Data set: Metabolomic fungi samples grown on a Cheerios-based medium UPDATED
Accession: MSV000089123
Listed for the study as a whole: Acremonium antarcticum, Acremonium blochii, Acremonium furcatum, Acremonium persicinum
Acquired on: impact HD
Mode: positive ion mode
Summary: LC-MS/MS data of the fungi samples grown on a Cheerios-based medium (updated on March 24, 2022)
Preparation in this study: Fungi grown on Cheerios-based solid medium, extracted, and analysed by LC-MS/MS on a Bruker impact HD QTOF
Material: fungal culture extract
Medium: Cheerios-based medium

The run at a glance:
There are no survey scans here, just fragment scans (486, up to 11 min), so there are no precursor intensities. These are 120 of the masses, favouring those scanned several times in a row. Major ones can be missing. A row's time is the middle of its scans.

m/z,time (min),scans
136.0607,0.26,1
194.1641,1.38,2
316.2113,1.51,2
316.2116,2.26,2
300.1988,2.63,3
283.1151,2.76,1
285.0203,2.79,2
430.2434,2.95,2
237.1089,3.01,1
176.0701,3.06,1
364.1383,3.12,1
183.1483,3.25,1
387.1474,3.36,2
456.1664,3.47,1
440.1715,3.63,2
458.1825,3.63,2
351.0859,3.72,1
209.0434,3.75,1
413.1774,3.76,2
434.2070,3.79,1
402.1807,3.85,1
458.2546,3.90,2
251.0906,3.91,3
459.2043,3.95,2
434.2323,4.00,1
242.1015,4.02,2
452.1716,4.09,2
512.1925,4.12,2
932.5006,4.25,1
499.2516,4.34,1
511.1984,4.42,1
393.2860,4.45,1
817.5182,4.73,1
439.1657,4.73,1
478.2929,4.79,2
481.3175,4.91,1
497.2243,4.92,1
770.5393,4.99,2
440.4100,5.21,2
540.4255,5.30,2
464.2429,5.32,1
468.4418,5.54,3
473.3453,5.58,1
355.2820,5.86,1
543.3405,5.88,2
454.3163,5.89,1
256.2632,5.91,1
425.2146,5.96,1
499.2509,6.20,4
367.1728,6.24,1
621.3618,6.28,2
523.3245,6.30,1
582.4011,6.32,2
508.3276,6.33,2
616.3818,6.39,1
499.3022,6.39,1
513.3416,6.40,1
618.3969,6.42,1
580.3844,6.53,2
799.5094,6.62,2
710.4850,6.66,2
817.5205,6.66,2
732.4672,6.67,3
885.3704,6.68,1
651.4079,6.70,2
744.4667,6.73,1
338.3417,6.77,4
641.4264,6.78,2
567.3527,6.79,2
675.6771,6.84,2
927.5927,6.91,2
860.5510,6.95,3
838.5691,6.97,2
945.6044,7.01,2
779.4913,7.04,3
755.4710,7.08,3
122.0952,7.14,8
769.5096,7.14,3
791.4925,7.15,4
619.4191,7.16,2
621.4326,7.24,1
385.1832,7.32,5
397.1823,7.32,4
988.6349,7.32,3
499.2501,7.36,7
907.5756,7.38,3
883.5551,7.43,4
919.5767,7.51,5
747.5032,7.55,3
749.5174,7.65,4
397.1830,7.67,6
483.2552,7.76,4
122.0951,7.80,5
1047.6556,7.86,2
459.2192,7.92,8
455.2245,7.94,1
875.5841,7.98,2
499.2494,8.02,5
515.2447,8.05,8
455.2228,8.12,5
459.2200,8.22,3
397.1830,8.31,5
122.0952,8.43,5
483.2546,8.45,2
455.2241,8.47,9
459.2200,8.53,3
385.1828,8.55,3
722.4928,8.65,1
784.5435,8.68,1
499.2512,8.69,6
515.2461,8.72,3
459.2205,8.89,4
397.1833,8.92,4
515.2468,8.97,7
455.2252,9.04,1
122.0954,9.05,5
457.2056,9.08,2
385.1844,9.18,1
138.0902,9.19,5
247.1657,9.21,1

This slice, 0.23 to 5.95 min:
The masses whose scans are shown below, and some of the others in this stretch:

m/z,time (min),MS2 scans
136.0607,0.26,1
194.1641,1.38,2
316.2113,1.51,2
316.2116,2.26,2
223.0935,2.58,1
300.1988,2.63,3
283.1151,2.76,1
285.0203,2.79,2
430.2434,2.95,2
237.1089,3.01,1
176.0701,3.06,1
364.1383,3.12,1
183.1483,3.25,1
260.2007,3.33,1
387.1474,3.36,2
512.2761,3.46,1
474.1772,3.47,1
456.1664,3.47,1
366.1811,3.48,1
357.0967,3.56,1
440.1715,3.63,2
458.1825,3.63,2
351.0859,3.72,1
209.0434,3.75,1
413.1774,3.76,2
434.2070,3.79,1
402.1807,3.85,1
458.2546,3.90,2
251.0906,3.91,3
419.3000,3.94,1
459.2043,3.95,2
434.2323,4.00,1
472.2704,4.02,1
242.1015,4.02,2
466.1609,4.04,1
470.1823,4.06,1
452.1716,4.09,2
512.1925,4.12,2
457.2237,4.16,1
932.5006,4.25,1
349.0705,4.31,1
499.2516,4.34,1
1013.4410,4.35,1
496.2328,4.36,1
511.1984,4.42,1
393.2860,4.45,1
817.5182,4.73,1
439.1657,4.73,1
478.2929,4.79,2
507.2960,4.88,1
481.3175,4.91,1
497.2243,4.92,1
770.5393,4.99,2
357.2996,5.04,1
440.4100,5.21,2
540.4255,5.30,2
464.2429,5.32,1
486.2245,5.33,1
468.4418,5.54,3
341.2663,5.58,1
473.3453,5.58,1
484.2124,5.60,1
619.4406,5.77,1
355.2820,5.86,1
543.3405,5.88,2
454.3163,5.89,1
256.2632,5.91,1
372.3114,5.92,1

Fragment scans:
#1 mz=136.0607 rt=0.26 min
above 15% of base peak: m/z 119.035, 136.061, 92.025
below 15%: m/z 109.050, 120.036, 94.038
Ion formula C5H6N5+; adduct and structure open. Class: Imidazopyrimidines.
Peak assignments: 92.025 C4H2N3+ (loss of CH4N2); 109.050 C4H5N4+ (loss of HCN); 119.035 C5H3N4+ (loss of NH3); 136.061 C5H6N5+ precursor

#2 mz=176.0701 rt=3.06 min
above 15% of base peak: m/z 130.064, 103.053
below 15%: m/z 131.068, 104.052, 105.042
Indole-3-acetic acid, C10H9NO2, [M+H]+, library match (level 2). SMILES O=C(O)Cc1c[nH]c2ccccc12. (Organoheterocyclic compounds > Indoles and derivatives).
Peak assignments: 103.053 C8H7+ (loss of C2H3NO2); 130.064 C9H8N+ indolylmethyl (quinolinium)

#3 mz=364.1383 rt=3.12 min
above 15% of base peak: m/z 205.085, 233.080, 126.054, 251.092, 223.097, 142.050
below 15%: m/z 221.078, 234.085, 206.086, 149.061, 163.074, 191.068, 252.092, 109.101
Likely formula C18H21NO7 ([M+H]+, ion C18H22NO7+).
Peak assignments: 109.101 C8H13+; 126.054 C6H8NO2+; 163.074 C10H11O2+; 191.068 C11H11O3+; 205.085 C12H13O3+; 221.078 C12H13O4+; 233.080 C13H13O4+
Ranked candidates for C18H21NO7 [M+H]+: Cc1cc(=O)c(O)c(C2(CC(=O)NCC3C=CC(=O)O3)CCOCC2)o1 (in silico), p=17%; O=C(CCCCCCC1=C(O)C(=O)C=C(O)C1=O)NC1=C(O)CCC1=O (in silico), p=3%; not listed, p=80%

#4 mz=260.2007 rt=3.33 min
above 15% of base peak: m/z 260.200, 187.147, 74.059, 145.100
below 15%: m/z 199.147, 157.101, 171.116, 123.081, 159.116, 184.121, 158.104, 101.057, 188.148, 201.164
Tentative composition C17H26NO+.
Peak assignments: 74.059 C3H8NO+; 145.100 C11H13+; 157.101 C12H13+; 159.116 C12H15+; 171.116 C13H15+ (loss of C4H11NO); 187.147 C14H19+ (loss of C3H7NO); 199.147 C15H19+ (loss of C2H7NO); 201.164 C15H21+ (loss of C2H5NO); 260.200 C17H26NO+ precursor

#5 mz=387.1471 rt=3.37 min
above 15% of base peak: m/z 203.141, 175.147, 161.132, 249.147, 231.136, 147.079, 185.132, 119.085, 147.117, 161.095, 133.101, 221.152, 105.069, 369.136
Likely formula C18H26O7S ([M+H]+, ion C18H27O7S+).
Peak assignments: 105.069 C8H9+; 119.085 C9H11+; 133.101 C10H13+; 147.079 C10H11O+; 147.117 C11H15+; 161.095 C11H13O+; 161.132 C12H17+; 175.147 C13H19+; 185.132 C14H17+; 203.141 C14H19O+; 221.152 C14H21O2+; 231.136 C15H19O2+; 249.147 C15H21O3+; 369.136 C18H25O6S+ (loss of H2O)

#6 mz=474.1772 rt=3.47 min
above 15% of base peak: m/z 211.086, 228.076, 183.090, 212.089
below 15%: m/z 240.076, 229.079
Ion formula C25H24N5O5+; adduct and structure open. Class: Diazanaphthalenes.
Peak assignments: 183.090 C12H11N2+; 211.086 C13H11N2O+; 228.076 C12H10N3O2+; 240.076 C13H10N3O2+

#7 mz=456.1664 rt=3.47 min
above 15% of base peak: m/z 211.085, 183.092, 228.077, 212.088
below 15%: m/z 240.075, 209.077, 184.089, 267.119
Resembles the [M+H]+ spectrum of BRD-K35234321-001-01-9 (CC1C(=O)N2c3ccccc3C3(O)CC4C(=O)NC(C)(c5nc6ccccc6c(=O)n54)N1C23, m/z 444.1666); the precursor differs by +C. Likely C25H21N5O4, observed as [M+H]+. Treat the relationship as a lead only.
Peak assignments: 183.092 C12H11N2+; 211.085 C13H11N2O+; 240.075 C13H10N3O2+

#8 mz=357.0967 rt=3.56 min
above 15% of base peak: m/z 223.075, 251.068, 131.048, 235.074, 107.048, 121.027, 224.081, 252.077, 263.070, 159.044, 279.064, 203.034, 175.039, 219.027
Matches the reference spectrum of Butyrolactone II. Formula C19H16O7, ion [M+H]+, structure COC(=O)C1(Cc2ccc(O)cc2)OC(=O)C(O)=C1c1ccc(O)cc1. Ambiguous: COC(=O)C1(Cc2ccc(O)cc2)OC(=O)C(=O)C1c1ccc(O)cc1 fits too. (Lipids and lipid-like molecules > Fatty Acyls).
Peak assignments: 107.048 C7H7O+; 121.027 C7H5O2+; 131.048 C9H7O+; 159.044 C10H7O2+; 175.039 C10H7O3+; 203.034 C11H7O4+; 219.027 C11H7O5+; 223.075 C15H11O2+; 235.074 C16H11O2+; 251.068 C16H11O3+; 263.070 C17H11O3+ (loss of C2H6O4); 279.064 C17H11O4+ (loss of C2H6O3)

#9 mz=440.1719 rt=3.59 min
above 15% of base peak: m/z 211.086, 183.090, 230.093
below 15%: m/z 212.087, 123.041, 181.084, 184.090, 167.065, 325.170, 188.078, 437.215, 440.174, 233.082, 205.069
Likely formula C25H21N5O3 ([M+H]+, ion C25H22N5O3+).
Peak assignments: 181.084 C10H13O3+; 183.090 C12H11N2+; 188.078 C5H10N5O3+; 205.069 C9H9N4O2+; 211.086 C13H11N2O+; 233.082 C14H9N4+; 325.170 C23H21N2+; 440.174 C25H22N5O3+ precursor

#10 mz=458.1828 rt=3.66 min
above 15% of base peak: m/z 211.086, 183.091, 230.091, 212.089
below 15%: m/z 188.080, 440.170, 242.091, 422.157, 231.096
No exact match. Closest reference: Fumiquinazoline a, CC1NC2N(C1=O)c1ccccc1C2(O)CC1C(=O)NC(C)c2nc3ccccc3c(=O)n21 ([M+H]+ 446.1823), shifted by +12.0000 (+C). Likely C25H23N5O4, observed as [M+H]+. The scaffold is a hypothesis.
Peak assignments: 183.091 C12H11N2+; 188.080 C10H10N3O+; 211.086 C13H11N2O+; 230.091 C12H12N3O2+; 242.091 C13H12N3O2+; 422.157 C25H20N5O2+ (loss of 2 H2O); 440.170 C25H22N5O3+ (loss of H2O)

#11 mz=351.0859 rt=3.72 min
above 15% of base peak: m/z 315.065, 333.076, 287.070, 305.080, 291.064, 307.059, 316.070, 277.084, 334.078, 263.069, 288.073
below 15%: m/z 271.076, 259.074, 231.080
Precursor loses H2O to 333.076, 2 H2O to 315.065, CH2O2 to 305.080, CH2O2 + H2O to 287.070. Candidate ion formulas, none certain: C20H15O6+, score 0.76; C12H19N2O8S+, score 0.24. Under C20H15O6+: peaks explained: 333.076 C20H13O5+, 315.065 C20H11O4+, 307.059 C18H11O5+, 305.080 C19H13O4+, 291.064 C18H11O4+, 287.070 C19H11O3+, 277.084 C18H13O3+, 271.076 C19H11O2+, 263.069 C17H11O3+, 259.074 C18H11O2+, 231.080 C17H11O+.

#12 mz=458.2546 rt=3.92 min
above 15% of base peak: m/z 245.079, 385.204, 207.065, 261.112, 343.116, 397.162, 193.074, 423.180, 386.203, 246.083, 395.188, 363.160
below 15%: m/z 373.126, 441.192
Unassigned.

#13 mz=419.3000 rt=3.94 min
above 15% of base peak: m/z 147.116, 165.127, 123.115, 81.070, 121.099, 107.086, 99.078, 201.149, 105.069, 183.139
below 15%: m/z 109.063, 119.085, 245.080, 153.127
Low-mass fragments fit 153.127 C10H17O+, 147.116 C11H15+, 119.085 C9H11+, 107.086 C8H11+, 105.069 C8H9+, 81.070 C6H9+.

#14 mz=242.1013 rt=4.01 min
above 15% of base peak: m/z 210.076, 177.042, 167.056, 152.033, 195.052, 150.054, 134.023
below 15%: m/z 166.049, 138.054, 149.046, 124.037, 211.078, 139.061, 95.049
Likely formula C11H15NO5 ([M+H]+, ion C11H16NO5+). Class: Benzene and substituted derivatives.
Peak assignments: 95.049 C6H7O+; 124.037 C6H6NO2+; 138.054 C7H8NO2+; 150.054 C8H8NO2+ (loss of C3H8O3); 152.033 C7H6NO3+ (loss of C4H10O2); 166.049 C8H8NO3+ (loss of C3H8O2); 210.076 C10H12NO4+ (loss of CH4O)

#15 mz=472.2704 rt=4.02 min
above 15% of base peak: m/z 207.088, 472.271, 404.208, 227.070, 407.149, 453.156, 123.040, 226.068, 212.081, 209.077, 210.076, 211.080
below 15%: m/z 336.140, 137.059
Ion formula C28H34N5O2+; adduct and structure open. This scan alone may not settle the call.

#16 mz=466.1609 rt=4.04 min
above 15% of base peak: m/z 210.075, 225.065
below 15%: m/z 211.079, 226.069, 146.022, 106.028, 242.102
Candidate ion formulas, none certain: C24H24N3O7+, score 0.27; C22H29NO8P+, score 0.10.

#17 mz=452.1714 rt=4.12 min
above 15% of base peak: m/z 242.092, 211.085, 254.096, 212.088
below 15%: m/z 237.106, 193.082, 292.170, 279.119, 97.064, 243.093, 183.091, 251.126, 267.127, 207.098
Tentative composition C23H27NNaO7+. This ion alone may not settle the call.

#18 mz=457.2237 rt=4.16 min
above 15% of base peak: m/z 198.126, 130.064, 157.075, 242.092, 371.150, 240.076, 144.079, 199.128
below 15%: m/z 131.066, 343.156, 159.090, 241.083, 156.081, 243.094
Low-mass fragments fit 156.081 C11H10N+. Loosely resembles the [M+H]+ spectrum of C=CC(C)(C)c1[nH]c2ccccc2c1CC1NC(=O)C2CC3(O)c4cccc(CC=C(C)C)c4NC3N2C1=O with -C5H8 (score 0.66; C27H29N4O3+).

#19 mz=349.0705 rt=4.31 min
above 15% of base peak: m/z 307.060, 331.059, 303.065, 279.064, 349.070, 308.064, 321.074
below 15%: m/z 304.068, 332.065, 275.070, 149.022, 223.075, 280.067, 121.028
Likely formula C20H12O6 ([M+H]+, ion C20H13O6+).
Peak assignments: 149.022 C8H5O3+; 275.070 C18H11O3+ (loss of C2H2O3); 279.064 C17H11O4+ (loss of C3H2O2); 303.065 C19H11O4+ (loss of CH2O2); 307.060 C18H11O5+ (loss of C2H2O); 321.074 C19H13O5+ (loss of CO); 331.059 C20H11O5+ (loss of H2O); 349.070 C20H13O6+ precursor
Ranked candidates for C20H12O6 [M+H]+: Sphaerolone, O=C1C=C2OC3(O)CC(=O)c4c(O)cccc4C3=C2c2cccc(O)c21, p=5%; 8-acetyl-1,6,11-trihydroxytetracene-5,12-dione, CC(=O)c1ccc2c(O)c3c(c(O)c2c1)C(=O)c1cccc(O)c1C3=O, p=3%; O=C1C2=C3C(=O)c4c(O)cccc4C3(O)CC2C(=O)c2c(O)cccc21, p=3%; not listed, p=89%

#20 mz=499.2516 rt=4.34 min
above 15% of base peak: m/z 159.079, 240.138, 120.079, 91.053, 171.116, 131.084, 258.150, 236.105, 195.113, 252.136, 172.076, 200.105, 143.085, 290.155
Low-mass fragments fit 171.116 C13H15+, 143.085 C11H11+.

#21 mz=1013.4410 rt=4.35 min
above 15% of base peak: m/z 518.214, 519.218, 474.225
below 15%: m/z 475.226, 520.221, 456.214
Ion formula C56H66N2NaO14+; adduct and structure open.

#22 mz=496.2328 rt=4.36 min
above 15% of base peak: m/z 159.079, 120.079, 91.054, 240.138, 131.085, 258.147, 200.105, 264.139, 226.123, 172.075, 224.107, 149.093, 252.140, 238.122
[M+H]+ of C28H33NO7. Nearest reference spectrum Cytochalasine, CC1CC=CC2C3OC3(C)C(C)C3C(Cc4ccccc4)NC(=O)C23OC(=O)OC=CC(C)(O)C1=O; the fit is partial, so an isomer is as likely. Belongs to Cytochalasans.
Peak assignments: 91.054 C7H7+; 120.079 C8H10N+; 131.085 C10H11+; 159.079 C11H11O+; 172.075 C11H10NO+; 200.105 C13H14NO+; 224.107 C15H14NO+; 238.122 C16H16NO+; 240.138 C16H18NO+; 258.147 C16H20NO2+

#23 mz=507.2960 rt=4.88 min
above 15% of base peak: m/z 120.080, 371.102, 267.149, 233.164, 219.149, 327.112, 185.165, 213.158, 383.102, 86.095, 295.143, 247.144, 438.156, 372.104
Tentative composition C29H39N4O4+. Class: Carboxylic acids and derivatives.
Peak assignments: 86.095 C5H12N+; 120.080 C8H10N+; 185.165 C10H21N2O+; 213.158 C11H21N2O2+; 219.149 C13H19N2O+; 233.164 C14H21N2O+; 247.144 C14H19N2O2+; 267.149 C17H19N2O+; 295.143 C18H19N2O2+

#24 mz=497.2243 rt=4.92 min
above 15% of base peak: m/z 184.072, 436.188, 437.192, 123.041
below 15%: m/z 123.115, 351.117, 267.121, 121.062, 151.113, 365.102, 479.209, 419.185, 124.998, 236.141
Not annotated.

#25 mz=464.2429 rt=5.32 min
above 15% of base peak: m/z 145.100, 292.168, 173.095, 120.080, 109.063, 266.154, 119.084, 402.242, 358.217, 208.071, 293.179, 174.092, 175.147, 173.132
Ion formula C28H34NO5+; adduct and structure open. Class: Isoindoles and derivatives.
Peak assignments: 109.063 C7H9O+; 119.084 C9H11+; 120.080 C8H10N+; 145.100 C11H13+; 173.095 C12H13O+; 173.132 C13H17+; 175.147 C13H19+; 266.154 C18H20NO+; 292.168 C20H22NO+; 358.217 C25H28NO+; 402.242 C27H32NO2+ (loss of CH2O3)
Ranked candidates for C28H33NO5 [M+H]+: Arundisin F, CC1=CCOC(=O)OC23C(=O)NC(Cc4ccccc4)C2C(C)C(C)=CC3C=CCC(C)C1=O, p=25%; CC1=CCC(=O)OC23C(=O)NC(Cc4ccccc4)C2C(C)C2(C)OC2C3C=CCC(C)C1=O, p=5%; not listed, p=70%

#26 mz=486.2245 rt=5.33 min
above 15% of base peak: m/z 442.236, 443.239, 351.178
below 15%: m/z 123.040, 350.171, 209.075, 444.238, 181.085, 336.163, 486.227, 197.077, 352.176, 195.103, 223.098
Ion formula C28H33NNaO5+; adduct and structure open. This ion alone may not settle the call.
Peak assignments: 181.085 C10H13O3+; 197.077 C8H14NaO4+; 209.075 C9H14NaO4+; 442.236 C27H33NNaO3+ (loss of CO2); 486.227 C28H33NNaO5+ precursor

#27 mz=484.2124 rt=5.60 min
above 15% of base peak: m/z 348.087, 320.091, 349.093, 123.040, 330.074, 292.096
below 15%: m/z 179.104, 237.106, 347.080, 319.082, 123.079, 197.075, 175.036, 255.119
No confident match or formula.

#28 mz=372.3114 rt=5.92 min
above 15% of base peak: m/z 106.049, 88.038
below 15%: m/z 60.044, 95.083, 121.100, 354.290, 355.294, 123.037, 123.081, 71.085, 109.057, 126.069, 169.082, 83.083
Ion formula C21H42NO4+; adduct and structure open. Class: Carboxylic acids and derivatives. This scan alone may not settle the call.
Peak assignments: 60.044 C2H6NO+; 71.085 C5H11+; 88.038 C3H6NO2+; 106.049 C3H8NO3+; 121.100 C9H13+

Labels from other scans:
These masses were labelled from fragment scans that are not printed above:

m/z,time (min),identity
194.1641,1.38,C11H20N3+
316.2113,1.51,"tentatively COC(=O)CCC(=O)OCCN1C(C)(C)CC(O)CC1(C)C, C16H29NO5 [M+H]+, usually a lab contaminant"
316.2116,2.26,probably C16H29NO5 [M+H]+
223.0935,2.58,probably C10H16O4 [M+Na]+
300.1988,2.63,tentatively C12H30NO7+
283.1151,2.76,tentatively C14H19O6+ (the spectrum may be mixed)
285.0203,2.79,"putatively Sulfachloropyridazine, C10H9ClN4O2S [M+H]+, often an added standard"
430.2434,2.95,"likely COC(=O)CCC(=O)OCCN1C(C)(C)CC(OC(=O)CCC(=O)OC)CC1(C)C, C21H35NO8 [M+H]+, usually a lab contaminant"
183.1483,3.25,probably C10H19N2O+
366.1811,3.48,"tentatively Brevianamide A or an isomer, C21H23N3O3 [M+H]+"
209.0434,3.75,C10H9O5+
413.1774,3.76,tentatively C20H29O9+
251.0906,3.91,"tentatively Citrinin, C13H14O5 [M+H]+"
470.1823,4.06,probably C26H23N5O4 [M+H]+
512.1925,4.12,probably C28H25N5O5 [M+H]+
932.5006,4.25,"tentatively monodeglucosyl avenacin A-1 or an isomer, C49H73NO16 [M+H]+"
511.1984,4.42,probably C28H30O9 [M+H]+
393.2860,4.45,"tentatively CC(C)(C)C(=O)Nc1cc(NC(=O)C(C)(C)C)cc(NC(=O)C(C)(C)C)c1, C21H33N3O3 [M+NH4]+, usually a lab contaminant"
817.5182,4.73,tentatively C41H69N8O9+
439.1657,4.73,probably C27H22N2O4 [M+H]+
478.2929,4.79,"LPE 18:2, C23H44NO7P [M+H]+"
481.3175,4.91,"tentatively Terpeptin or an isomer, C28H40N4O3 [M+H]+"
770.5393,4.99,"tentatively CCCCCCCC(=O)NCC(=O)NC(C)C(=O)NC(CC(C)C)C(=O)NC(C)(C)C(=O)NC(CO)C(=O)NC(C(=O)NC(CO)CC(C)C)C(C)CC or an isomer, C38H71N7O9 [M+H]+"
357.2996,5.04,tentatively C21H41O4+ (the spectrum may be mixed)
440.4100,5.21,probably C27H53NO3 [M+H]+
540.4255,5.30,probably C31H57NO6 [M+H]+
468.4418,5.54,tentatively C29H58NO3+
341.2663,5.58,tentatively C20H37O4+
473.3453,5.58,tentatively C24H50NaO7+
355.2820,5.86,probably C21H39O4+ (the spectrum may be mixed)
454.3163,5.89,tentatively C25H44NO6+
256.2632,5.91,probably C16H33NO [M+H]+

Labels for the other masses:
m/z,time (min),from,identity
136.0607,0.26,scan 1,C5H6N5+
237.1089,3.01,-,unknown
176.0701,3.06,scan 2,"putatively Indole-3-acetic acid, C10H9NO2 [M+H]+"
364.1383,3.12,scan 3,probably C18H21NO7 [M+H]+
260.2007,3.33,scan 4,tentatively C17H26NO+
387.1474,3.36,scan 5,probably C18H26O7S [M+H]+
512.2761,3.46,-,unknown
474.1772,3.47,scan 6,C25H24N5O5+
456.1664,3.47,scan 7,probably C25H21N5O4 [M+H]+
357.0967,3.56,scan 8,"putatively Butyrolactone II or an isomer, C19H16O7 [M+H]+"
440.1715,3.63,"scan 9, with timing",probably [M+H-H2O]+ of the molecule that gives 458.1825 (C25H23N5O4)
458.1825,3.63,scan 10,probably C25H23N5O4 [M+H]+
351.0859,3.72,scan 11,unknown
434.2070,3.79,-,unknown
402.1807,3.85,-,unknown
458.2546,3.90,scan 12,unknown
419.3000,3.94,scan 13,unknown
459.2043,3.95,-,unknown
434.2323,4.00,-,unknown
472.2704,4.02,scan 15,probably C28H34N5O2+
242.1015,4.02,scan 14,probably C11H15NO5 [M+H]+
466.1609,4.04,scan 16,unknown
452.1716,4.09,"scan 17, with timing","tentatively C23H27NNaO7+, though it may just be [M+H-H2O]+ of the molecule that gives 470.1823 (C26H23N5O4)"
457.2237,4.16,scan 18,unknown
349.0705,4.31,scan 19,probably C20H12O6 [M+H]+
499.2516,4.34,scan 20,unknown
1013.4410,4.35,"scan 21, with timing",probably [2M+Na]+ of the molecule that gives 496.2328 (tentatively Cytochalasine or an isomer)
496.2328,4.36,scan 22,"tentatively Cytochalasine or an isomer, C28H33NO7 [M+H]+"
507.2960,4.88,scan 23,tentatively C29H39N4O4+
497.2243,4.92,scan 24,unknown
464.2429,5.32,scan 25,C28H34NO5+
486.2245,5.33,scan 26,probably C28H33NNaO5+
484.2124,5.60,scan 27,unknown
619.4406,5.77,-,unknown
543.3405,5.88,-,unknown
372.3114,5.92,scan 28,probably C21H42NO4+

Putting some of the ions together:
- At 3.63 min, 2 masses probably come from one molecule, C25H23N5O4: 458.1825 [M+H]+ and 440.1715 [M+H-H2O]+.
- At 4.36 min, 2 masses probably come from one molecule, tentatively Cytochalasine or an isomer (C28H33NO7): 496.2328 [M+H]+ and 1013.4410 [2M+Na]+.